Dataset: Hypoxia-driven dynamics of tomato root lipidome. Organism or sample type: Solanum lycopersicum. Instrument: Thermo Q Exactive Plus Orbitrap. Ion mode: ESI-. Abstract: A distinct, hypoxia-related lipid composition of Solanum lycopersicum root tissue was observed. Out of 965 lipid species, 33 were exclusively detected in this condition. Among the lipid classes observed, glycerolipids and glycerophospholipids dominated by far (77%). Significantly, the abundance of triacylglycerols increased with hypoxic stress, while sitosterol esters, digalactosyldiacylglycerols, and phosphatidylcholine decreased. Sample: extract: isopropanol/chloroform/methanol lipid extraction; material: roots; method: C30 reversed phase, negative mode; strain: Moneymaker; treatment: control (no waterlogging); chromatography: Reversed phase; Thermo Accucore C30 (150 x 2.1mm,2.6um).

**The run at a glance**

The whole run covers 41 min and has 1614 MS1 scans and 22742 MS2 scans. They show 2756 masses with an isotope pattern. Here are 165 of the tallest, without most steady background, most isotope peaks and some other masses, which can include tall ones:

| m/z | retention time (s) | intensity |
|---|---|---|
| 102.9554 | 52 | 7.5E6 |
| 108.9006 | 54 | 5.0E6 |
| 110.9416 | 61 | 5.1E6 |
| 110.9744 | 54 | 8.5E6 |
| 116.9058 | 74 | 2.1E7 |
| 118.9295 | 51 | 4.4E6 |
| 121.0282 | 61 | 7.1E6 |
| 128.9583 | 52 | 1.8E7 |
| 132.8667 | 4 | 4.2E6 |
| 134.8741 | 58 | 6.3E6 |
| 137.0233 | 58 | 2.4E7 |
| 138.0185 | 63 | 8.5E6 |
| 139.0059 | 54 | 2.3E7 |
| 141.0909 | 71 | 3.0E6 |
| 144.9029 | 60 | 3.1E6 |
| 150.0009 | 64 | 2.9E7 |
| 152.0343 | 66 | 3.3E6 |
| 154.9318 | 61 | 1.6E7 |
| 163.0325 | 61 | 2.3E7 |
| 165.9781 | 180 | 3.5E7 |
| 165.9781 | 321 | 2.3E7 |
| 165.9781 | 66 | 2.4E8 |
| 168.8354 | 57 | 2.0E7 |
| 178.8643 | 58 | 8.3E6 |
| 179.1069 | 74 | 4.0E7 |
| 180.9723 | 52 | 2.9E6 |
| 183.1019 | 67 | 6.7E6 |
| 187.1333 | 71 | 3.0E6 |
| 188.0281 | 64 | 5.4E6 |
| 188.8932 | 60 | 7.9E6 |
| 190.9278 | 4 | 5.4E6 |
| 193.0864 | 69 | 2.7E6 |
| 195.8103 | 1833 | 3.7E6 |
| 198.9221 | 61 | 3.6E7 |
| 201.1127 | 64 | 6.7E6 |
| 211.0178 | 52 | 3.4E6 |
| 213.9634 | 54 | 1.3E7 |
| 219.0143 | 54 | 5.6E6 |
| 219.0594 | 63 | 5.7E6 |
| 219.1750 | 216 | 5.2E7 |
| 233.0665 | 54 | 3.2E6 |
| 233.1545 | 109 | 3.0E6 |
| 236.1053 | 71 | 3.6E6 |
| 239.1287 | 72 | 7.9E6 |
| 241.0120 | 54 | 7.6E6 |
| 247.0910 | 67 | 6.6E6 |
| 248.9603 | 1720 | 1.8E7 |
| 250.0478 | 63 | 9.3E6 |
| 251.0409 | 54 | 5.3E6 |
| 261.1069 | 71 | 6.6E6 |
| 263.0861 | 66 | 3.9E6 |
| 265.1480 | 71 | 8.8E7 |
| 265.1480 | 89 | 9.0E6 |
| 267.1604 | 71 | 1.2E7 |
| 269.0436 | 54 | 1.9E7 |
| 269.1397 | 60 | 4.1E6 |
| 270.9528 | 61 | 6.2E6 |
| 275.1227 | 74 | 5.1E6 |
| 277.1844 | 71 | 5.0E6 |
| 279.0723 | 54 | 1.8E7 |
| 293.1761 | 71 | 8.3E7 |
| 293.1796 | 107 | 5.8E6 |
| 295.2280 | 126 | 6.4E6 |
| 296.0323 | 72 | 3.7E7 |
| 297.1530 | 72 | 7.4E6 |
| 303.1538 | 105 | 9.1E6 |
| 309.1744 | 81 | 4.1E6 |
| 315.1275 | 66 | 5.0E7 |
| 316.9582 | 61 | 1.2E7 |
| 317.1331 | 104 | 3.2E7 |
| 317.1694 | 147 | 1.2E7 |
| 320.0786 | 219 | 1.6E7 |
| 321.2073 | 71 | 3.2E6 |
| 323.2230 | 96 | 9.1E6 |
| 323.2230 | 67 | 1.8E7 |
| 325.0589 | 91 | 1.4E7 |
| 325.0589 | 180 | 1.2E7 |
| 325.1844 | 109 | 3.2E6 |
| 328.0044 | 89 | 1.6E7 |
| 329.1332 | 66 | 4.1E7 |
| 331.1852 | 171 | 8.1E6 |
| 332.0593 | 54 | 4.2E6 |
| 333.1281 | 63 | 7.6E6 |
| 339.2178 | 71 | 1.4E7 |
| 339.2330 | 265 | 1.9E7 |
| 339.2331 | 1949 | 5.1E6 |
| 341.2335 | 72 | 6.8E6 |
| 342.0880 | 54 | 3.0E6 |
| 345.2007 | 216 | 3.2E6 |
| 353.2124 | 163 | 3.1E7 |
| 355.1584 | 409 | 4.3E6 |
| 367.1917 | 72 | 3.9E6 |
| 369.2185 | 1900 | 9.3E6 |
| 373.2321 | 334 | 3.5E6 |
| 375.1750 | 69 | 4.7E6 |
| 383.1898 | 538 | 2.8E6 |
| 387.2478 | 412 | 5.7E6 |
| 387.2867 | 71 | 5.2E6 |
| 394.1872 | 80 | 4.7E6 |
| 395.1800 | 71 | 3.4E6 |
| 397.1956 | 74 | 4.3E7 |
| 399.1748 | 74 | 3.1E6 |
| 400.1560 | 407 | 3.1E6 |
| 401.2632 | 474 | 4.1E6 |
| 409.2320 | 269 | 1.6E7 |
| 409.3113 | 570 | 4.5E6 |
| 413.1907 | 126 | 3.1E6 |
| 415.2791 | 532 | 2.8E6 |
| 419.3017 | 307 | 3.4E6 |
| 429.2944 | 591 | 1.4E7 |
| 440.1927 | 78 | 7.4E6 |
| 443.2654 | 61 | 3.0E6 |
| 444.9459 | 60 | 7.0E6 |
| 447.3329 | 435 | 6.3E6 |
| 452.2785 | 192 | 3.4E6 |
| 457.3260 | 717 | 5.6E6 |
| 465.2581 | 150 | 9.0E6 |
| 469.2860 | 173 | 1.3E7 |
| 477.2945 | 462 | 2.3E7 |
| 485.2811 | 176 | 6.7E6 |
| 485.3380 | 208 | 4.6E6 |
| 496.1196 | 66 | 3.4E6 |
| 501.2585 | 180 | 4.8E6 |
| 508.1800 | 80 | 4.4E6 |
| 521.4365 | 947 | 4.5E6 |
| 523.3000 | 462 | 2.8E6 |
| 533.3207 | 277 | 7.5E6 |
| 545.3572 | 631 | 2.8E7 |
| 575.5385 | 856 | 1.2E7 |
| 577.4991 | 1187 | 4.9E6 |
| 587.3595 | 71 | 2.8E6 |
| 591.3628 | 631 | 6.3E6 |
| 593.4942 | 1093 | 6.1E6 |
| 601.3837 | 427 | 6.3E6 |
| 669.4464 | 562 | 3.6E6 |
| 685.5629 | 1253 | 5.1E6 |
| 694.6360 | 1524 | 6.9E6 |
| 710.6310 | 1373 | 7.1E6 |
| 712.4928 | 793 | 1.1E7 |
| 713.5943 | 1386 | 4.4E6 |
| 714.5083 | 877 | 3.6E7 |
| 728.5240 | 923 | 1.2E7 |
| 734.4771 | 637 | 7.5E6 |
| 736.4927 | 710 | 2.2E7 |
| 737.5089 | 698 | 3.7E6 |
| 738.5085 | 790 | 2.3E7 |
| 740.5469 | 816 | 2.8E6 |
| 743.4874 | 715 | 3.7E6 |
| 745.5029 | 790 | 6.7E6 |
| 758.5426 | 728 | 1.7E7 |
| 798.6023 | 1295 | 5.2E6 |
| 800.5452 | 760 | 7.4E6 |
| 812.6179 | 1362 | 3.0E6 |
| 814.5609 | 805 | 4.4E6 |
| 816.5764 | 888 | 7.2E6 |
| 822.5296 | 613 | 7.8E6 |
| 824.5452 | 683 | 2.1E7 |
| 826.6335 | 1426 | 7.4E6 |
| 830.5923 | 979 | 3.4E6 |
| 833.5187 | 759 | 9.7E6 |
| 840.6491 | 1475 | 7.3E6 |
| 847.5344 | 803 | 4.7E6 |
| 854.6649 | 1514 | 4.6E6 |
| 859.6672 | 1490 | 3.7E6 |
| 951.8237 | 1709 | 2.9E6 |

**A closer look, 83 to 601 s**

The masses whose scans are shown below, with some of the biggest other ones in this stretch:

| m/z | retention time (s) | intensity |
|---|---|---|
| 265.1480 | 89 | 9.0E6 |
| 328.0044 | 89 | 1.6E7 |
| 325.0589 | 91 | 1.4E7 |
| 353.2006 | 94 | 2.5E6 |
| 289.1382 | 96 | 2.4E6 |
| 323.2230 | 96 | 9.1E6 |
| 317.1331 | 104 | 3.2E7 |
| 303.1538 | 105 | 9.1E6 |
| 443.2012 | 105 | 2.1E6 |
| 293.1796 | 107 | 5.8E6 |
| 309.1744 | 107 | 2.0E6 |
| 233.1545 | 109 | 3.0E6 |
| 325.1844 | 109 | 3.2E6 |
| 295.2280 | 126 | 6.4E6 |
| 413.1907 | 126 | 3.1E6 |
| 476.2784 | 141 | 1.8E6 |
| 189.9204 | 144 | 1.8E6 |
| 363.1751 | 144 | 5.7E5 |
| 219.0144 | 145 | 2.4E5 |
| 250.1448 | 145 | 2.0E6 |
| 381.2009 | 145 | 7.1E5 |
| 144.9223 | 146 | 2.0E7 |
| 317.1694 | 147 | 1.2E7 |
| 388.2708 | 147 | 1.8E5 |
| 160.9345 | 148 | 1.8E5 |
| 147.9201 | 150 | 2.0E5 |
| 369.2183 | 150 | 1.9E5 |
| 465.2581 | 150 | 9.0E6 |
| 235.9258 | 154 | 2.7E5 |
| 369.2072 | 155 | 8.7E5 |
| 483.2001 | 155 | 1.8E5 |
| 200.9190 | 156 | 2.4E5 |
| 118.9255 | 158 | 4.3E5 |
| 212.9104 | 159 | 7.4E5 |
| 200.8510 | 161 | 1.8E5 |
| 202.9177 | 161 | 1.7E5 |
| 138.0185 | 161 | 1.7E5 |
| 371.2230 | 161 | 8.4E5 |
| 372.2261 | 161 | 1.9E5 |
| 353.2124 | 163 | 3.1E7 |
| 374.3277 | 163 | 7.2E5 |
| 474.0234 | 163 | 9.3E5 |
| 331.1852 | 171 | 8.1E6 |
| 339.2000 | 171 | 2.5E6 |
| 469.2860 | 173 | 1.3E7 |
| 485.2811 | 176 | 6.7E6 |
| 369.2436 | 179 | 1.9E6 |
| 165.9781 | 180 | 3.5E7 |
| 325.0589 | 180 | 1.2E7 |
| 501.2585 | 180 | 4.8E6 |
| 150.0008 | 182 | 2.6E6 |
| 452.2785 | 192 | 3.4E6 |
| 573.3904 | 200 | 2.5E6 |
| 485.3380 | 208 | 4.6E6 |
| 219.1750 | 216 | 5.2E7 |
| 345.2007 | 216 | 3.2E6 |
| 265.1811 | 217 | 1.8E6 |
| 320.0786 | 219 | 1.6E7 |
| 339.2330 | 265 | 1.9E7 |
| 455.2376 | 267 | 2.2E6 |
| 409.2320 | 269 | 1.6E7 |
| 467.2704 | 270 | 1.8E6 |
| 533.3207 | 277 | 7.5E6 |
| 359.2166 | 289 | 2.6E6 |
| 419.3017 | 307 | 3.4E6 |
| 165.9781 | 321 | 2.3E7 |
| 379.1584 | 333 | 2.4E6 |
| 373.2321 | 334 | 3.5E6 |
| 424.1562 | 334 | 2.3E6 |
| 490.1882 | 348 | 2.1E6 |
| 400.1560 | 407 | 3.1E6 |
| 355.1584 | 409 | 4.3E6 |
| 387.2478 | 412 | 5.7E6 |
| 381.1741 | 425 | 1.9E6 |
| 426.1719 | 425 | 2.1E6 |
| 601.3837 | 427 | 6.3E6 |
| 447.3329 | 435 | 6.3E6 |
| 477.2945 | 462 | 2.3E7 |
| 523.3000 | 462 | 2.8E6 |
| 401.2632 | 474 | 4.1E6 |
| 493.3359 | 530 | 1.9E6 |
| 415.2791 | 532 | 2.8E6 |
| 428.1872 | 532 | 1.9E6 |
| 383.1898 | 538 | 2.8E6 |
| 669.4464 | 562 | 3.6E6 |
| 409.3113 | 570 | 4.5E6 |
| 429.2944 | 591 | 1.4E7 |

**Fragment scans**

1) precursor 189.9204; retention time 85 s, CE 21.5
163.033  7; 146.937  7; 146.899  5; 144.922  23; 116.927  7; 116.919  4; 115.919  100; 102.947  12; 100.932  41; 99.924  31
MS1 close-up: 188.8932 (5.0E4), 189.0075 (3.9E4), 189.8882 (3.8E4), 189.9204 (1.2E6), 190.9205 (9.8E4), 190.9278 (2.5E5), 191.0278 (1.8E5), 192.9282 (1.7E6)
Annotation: Likely inorganic or metal-containing ion. (p = 0.80)

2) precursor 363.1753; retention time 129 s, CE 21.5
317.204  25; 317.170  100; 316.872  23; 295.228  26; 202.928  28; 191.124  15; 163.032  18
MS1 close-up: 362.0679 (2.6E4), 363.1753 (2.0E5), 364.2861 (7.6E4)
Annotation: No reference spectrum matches. Formula candidates: C19H27N2O3S- 0.34. Precursor loses CH2O2 to 317.170.

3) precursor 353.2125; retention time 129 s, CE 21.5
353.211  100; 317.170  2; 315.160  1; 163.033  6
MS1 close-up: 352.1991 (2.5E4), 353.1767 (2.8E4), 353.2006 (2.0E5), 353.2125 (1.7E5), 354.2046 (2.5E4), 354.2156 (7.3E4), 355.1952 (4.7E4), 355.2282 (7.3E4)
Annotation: Tentative composition C23H29O3-. This scan alone may not settle the call. The spectrum may be mixed.

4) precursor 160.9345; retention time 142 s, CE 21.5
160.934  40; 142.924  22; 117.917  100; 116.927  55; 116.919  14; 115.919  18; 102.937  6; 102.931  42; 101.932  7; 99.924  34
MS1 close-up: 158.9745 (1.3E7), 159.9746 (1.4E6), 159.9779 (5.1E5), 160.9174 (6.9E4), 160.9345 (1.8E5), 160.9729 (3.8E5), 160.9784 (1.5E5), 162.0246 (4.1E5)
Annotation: Likely inorganic or metal-containing ion. (p = 0.80) The spectrum may be mixed.

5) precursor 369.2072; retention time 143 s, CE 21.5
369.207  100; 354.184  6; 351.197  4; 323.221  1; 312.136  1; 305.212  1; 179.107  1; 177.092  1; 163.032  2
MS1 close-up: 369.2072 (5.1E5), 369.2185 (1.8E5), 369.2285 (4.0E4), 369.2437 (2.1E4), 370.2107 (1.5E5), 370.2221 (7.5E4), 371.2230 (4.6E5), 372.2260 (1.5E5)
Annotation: Ion C23H29O4-, likely [M-H]- of C23H30O4; structure open. (p = 0.77)

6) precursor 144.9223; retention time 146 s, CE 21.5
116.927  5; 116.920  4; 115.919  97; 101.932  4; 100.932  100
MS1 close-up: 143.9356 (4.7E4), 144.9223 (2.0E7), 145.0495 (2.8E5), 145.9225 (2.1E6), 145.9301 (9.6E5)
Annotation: Likely inorganic or metal-containing ion. (p = 0.80)

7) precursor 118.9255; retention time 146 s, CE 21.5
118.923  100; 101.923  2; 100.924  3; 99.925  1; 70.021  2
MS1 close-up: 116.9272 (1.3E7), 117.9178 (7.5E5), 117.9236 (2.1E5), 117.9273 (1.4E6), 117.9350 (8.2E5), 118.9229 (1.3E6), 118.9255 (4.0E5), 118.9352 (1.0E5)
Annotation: Likely inorganic or metal-containing ion. (p = 0.80)

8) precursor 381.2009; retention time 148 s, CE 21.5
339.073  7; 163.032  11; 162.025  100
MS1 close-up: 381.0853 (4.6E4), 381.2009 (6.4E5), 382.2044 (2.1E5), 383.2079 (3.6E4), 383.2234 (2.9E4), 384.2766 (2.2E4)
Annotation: Tentative composition C23H29N2OS-.

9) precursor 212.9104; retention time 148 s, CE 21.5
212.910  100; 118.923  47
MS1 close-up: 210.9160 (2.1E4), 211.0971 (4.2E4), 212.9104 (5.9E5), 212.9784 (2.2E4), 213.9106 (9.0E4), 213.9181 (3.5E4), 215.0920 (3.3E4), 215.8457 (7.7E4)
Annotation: Likely inorganic or metal-containing ion. (p = 0.80)

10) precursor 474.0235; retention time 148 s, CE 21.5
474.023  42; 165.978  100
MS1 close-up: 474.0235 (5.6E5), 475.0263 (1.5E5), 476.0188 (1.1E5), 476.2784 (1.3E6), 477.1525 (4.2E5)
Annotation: Likely inorganic or metal-containing ion. This scan alone may not settle the call. (p = 0.78)

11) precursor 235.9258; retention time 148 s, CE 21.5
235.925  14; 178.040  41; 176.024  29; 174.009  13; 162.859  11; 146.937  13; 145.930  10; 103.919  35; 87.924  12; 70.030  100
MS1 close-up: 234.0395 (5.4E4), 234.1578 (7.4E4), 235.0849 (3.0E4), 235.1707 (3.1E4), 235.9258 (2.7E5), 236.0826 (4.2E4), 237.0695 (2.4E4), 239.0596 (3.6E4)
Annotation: Likely inorganic or metal-containing ion. This scan alone may not settle the call. (p = 0.78)

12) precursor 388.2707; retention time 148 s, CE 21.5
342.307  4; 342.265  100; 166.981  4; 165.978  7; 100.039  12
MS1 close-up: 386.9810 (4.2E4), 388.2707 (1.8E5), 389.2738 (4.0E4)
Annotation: Tentative composition C20H38NO6-. (p = 0.88)

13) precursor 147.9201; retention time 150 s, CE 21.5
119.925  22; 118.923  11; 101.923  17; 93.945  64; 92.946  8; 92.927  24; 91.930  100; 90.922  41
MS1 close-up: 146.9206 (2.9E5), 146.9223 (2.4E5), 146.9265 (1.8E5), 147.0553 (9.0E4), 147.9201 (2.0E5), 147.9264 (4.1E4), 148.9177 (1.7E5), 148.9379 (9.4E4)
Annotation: Likely inorganic or metal-containing ion. (p = 0.80)

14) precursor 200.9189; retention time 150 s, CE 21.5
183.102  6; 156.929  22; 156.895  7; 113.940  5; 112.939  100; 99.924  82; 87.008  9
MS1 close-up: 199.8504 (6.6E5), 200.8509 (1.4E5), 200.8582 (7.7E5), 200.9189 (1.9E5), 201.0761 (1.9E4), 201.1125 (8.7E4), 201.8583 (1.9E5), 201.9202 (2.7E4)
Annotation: Likely inorganic or metal-containing ion. (p = 0.80) The spectrum may be mixed.

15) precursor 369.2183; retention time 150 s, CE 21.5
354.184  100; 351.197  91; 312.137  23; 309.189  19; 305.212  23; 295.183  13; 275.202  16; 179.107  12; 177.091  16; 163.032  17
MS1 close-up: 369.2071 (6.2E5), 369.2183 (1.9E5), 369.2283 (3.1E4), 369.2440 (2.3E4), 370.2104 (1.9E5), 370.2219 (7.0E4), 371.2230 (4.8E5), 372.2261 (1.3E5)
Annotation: Tentative composition C22H29N2O3-. This scan alone may not settle the call. The spectrum may be mixed.

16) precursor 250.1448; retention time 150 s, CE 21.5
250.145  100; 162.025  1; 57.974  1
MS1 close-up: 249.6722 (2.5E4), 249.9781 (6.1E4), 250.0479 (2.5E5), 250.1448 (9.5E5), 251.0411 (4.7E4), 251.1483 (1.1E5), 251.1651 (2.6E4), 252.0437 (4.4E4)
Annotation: Likely inorganic or metal-containing ion. This scan alone may not settle the call. (p = 0.78)

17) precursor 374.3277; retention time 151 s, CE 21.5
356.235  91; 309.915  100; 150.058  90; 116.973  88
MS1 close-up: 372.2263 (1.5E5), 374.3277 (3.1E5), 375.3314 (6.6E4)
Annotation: Tentative composition C21H44NO4-. This scan alone may not settle the call. Much of the strong signal is not assigned to this ion.

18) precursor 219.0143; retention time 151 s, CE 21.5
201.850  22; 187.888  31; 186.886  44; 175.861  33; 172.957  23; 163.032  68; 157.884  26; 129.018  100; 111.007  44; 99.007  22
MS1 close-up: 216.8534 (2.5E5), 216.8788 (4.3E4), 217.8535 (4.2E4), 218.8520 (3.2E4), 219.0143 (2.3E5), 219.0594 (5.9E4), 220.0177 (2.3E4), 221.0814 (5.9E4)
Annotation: Tentative composition C7H7O8-. This scan alone may not settle the call.

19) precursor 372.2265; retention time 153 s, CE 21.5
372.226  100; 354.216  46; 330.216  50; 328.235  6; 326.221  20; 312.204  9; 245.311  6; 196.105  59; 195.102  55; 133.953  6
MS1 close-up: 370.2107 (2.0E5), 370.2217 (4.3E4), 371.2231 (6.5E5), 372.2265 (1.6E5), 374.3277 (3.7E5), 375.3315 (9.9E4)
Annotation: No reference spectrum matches. No formula scored well. Precursor loses H2O to 354.216, C2H2O to 330.216, CH2O2 to 326.221, C2H4O2 to 312.204.

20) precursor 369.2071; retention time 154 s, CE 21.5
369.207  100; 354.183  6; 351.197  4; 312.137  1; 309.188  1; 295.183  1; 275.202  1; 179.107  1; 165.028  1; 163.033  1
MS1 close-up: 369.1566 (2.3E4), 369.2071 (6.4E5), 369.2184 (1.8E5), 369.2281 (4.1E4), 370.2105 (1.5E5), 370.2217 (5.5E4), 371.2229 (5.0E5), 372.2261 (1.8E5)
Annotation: Tentative composition C23H29O4-. (p = 0.77)

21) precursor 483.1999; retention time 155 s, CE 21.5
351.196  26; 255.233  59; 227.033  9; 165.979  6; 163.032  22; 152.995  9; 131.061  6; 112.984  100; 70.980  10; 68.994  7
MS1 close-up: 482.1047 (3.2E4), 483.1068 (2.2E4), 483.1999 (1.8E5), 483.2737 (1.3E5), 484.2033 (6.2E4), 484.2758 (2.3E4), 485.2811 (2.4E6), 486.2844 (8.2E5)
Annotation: Comes out with scan 5, and together they fit one molecule, C23H30O4, as [M-H]- there and [M+CF3COO]- here. That would make the ion C25H30F3O6-.

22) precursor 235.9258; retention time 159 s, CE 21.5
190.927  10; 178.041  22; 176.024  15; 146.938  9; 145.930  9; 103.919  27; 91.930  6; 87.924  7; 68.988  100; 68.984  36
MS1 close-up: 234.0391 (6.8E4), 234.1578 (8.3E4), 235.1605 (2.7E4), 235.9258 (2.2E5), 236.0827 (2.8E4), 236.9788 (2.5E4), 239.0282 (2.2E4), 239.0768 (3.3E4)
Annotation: Likely inorganic or metal-containing ion. (p = 0.80)

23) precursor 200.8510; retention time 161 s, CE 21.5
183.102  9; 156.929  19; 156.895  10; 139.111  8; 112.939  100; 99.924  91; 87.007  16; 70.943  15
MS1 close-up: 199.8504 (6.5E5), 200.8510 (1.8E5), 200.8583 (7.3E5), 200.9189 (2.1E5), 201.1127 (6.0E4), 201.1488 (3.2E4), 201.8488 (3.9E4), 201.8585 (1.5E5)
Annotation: Likely inorganic or metal-containing ion. (p = 0.80) The spectrum may be mixed.

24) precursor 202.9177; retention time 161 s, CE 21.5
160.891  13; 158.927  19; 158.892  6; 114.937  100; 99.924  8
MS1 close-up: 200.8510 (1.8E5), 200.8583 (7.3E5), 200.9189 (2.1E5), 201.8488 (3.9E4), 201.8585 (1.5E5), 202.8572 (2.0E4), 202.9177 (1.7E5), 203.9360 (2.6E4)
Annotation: Likely inorganic or metal-containing ion. (p = 0.80)

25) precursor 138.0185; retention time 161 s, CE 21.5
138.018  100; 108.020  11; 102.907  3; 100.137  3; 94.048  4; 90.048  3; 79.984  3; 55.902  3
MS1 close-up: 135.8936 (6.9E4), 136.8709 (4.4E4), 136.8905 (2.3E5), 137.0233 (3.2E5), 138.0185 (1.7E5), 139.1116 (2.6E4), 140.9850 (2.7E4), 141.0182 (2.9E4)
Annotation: Likely inorganic or metal-containing ion. This scan alone may not settle the call. (p = 0.78)

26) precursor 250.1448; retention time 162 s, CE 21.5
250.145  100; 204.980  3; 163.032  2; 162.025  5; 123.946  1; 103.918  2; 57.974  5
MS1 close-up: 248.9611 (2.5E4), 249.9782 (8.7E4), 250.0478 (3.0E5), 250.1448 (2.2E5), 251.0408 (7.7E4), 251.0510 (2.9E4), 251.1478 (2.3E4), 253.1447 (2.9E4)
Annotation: Likely inorganic or metal-containing ion. This scan alone may not settle the call. (p = 0.78) The spectrum may be mixed.

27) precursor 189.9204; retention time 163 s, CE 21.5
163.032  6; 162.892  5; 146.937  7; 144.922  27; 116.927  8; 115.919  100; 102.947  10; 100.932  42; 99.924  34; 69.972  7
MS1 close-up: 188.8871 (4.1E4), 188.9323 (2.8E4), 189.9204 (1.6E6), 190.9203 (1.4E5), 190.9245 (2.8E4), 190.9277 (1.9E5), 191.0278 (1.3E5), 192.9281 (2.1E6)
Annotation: Likely inorganic or metal-containing ion. (p = 0.80)

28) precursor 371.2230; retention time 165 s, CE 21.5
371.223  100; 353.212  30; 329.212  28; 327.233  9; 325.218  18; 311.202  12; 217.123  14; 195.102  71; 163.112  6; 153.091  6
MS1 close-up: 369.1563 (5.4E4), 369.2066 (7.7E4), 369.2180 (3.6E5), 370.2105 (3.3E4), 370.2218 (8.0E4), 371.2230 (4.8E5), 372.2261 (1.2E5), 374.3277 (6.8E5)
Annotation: Composition C23H31O4-; not identified further. (p = 1.00)

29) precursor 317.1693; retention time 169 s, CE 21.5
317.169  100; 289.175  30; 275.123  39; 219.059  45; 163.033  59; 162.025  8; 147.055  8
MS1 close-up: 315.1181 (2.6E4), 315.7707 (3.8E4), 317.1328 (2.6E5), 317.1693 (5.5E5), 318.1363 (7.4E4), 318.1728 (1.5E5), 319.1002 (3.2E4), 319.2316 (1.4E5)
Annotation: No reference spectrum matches. No formula scored well. Precursor loses CO to 289.175, C3H6 to 275.123.

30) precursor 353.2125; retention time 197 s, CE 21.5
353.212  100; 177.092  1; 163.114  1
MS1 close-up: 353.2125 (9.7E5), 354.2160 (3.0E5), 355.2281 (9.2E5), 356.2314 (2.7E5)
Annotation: Peaks explained: 177.092 C11H13O2-, 163.114 C11H15O-. Ion C23H29O3-, likely [M-H]- of C23H30O3; structure open. (p = 1.00). Class: Benzene and substituted derivatives.
Ranked candidates for C23H30O3 [M-H]-:
10% Cc1cc(Cc2cc(C)cc(C(C)(C)C=O)c2O)c(O)c(C(C)(C)C)c1 (in silico)
9% Cc1cc(C(C)(C)C)cc(Cc2cc(C(C)(C)C)cc(C=O)c2O)c1O
4% Cc1cc(Cc2cc(C=O)cc(C(C)(C)C)c2O)c(O)c(C(C)(C)C)c1 (in silico)
3% bis(3-tert-butyl-2-hydroxy-5-methylphenyl)methanone, Cc1cc(C(=O)c2cc(C)cc(C(C)(C)C)c2O)c(O)c(C(C)(C)C)c1
74% not listed

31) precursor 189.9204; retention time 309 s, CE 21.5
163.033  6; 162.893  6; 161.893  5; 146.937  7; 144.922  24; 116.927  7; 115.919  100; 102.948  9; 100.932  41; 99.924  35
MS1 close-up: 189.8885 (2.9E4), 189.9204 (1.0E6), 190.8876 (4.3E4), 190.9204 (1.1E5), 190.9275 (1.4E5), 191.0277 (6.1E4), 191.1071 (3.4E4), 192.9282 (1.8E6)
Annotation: Likely inorganic or metal-containing ion. (p = 0.80)

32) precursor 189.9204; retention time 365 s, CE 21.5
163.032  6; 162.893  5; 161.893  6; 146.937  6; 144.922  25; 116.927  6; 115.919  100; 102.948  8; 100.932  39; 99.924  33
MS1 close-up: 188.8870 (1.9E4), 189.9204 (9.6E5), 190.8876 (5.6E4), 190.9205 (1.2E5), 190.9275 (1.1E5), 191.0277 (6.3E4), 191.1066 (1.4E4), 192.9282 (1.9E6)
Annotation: Likely inorganic or metal-containing ion. (p = 0.80)

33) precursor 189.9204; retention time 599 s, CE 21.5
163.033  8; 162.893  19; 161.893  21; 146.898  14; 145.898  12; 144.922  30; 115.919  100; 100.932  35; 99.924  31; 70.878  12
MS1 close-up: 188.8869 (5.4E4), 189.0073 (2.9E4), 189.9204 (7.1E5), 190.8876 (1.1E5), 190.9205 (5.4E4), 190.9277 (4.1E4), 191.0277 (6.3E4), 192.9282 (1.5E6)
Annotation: Likely inorganic or metal-containing ion. (p = 0.80)

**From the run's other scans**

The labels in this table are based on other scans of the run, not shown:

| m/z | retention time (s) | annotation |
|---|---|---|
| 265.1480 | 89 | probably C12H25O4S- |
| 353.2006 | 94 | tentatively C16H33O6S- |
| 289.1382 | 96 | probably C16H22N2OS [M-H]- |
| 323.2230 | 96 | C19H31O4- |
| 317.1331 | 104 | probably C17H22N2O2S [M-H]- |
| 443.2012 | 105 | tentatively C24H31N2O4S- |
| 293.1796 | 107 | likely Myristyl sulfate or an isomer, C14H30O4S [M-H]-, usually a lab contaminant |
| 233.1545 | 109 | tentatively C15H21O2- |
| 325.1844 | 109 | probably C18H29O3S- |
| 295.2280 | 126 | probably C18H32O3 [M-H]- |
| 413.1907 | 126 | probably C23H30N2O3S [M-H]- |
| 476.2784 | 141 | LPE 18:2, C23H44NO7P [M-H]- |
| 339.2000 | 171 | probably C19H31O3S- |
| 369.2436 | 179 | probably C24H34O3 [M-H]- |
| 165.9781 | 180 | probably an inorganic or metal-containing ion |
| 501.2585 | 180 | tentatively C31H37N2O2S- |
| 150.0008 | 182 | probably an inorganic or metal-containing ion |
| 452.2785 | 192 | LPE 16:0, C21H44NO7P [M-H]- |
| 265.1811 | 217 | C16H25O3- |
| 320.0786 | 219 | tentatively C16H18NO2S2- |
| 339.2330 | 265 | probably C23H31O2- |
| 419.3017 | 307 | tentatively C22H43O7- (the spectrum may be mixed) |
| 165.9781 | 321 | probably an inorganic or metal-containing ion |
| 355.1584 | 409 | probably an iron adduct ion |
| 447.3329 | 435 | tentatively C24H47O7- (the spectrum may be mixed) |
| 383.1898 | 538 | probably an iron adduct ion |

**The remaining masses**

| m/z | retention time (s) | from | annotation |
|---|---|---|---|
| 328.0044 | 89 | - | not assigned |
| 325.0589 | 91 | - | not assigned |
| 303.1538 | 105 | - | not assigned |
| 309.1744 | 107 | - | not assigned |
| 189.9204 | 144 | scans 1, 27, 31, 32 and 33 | probably an inorganic or metal-containing ion |
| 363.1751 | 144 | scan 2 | not assigned |
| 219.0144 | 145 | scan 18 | tentatively C7H7O8- |
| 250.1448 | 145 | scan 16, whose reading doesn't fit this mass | not assigned |
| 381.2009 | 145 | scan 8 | tentatively C23H29N2OS- |
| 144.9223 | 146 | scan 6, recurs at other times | probably an inorganic or metal-containing ion (perhaps background, or a peak's tail) |
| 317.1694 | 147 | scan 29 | not assigned |
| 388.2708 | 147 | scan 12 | tentatively C20H38NO6- |
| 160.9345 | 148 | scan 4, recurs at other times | probably an inorganic or metal-containing ion (perhaps background, or a peak's tail) |
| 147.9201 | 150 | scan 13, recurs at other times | probably an inorganic or metal-containing ion (perhaps background, or a peak's tail) |
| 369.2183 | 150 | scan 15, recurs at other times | tentatively C22H29N2O3- (the spectrum may be mixed) (perhaps background, or a peak's tail) |
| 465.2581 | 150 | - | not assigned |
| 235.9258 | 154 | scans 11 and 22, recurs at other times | probably an inorganic or metal-containing ion (perhaps background, or a peak's tail) |
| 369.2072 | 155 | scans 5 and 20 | probably C23H30O4 [M-H]- |
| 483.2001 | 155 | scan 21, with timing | probably [M+CF3COO]- of the molecule that gives 369.2072 (C23H30O4) |
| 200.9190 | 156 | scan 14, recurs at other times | probably an inorganic or metal-containing ion (perhaps background, or a peak's tail) |
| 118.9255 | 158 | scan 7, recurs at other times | probably an inorganic or metal-containing ion (perhaps background, or a peak's tail) |
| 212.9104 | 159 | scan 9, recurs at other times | probably an inorganic or metal-containing ion (perhaps background, or a peak's tail) |
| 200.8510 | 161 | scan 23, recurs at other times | probably an inorganic or metal-containing ion (perhaps background, or a peak's tail) |
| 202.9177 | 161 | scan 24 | probably an inorganic or metal-containing ion |
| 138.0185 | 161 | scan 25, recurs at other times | probably an inorganic or metal-containing ion (perhaps background, or a peak's tail) |
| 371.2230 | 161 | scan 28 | C23H31O4- |
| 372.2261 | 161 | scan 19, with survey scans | probably an isotope peak of 371.2230 |
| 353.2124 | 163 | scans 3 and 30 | probably C23H30O3 [M-H]- |
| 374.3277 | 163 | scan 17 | tentatively C21H44NO4- (the spectrum may be mixed) |
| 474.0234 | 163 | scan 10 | probably an inorganic or metal-containing ion |
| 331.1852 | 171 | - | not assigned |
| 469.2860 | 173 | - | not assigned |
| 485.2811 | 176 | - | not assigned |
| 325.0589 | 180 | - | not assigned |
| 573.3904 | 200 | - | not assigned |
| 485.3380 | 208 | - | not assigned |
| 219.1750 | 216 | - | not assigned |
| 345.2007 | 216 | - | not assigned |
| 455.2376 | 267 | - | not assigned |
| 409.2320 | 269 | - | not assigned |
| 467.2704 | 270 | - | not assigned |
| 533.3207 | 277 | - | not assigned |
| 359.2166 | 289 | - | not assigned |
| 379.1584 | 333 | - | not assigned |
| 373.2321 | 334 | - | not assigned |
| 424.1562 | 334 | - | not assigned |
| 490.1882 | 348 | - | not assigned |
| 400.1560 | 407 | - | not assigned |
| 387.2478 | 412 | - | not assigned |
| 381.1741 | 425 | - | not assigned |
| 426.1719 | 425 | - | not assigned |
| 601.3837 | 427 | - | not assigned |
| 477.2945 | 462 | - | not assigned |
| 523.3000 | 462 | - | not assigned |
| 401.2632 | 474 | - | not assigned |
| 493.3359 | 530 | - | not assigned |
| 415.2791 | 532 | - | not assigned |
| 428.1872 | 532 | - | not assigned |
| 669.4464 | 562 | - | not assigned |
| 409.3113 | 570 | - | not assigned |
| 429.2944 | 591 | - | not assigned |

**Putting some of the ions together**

- At 155 s, 2 masses probably come from one molecule, C23H30O4: 369.2072 [M-H]- and 483.2001 [M+CF3COO]-.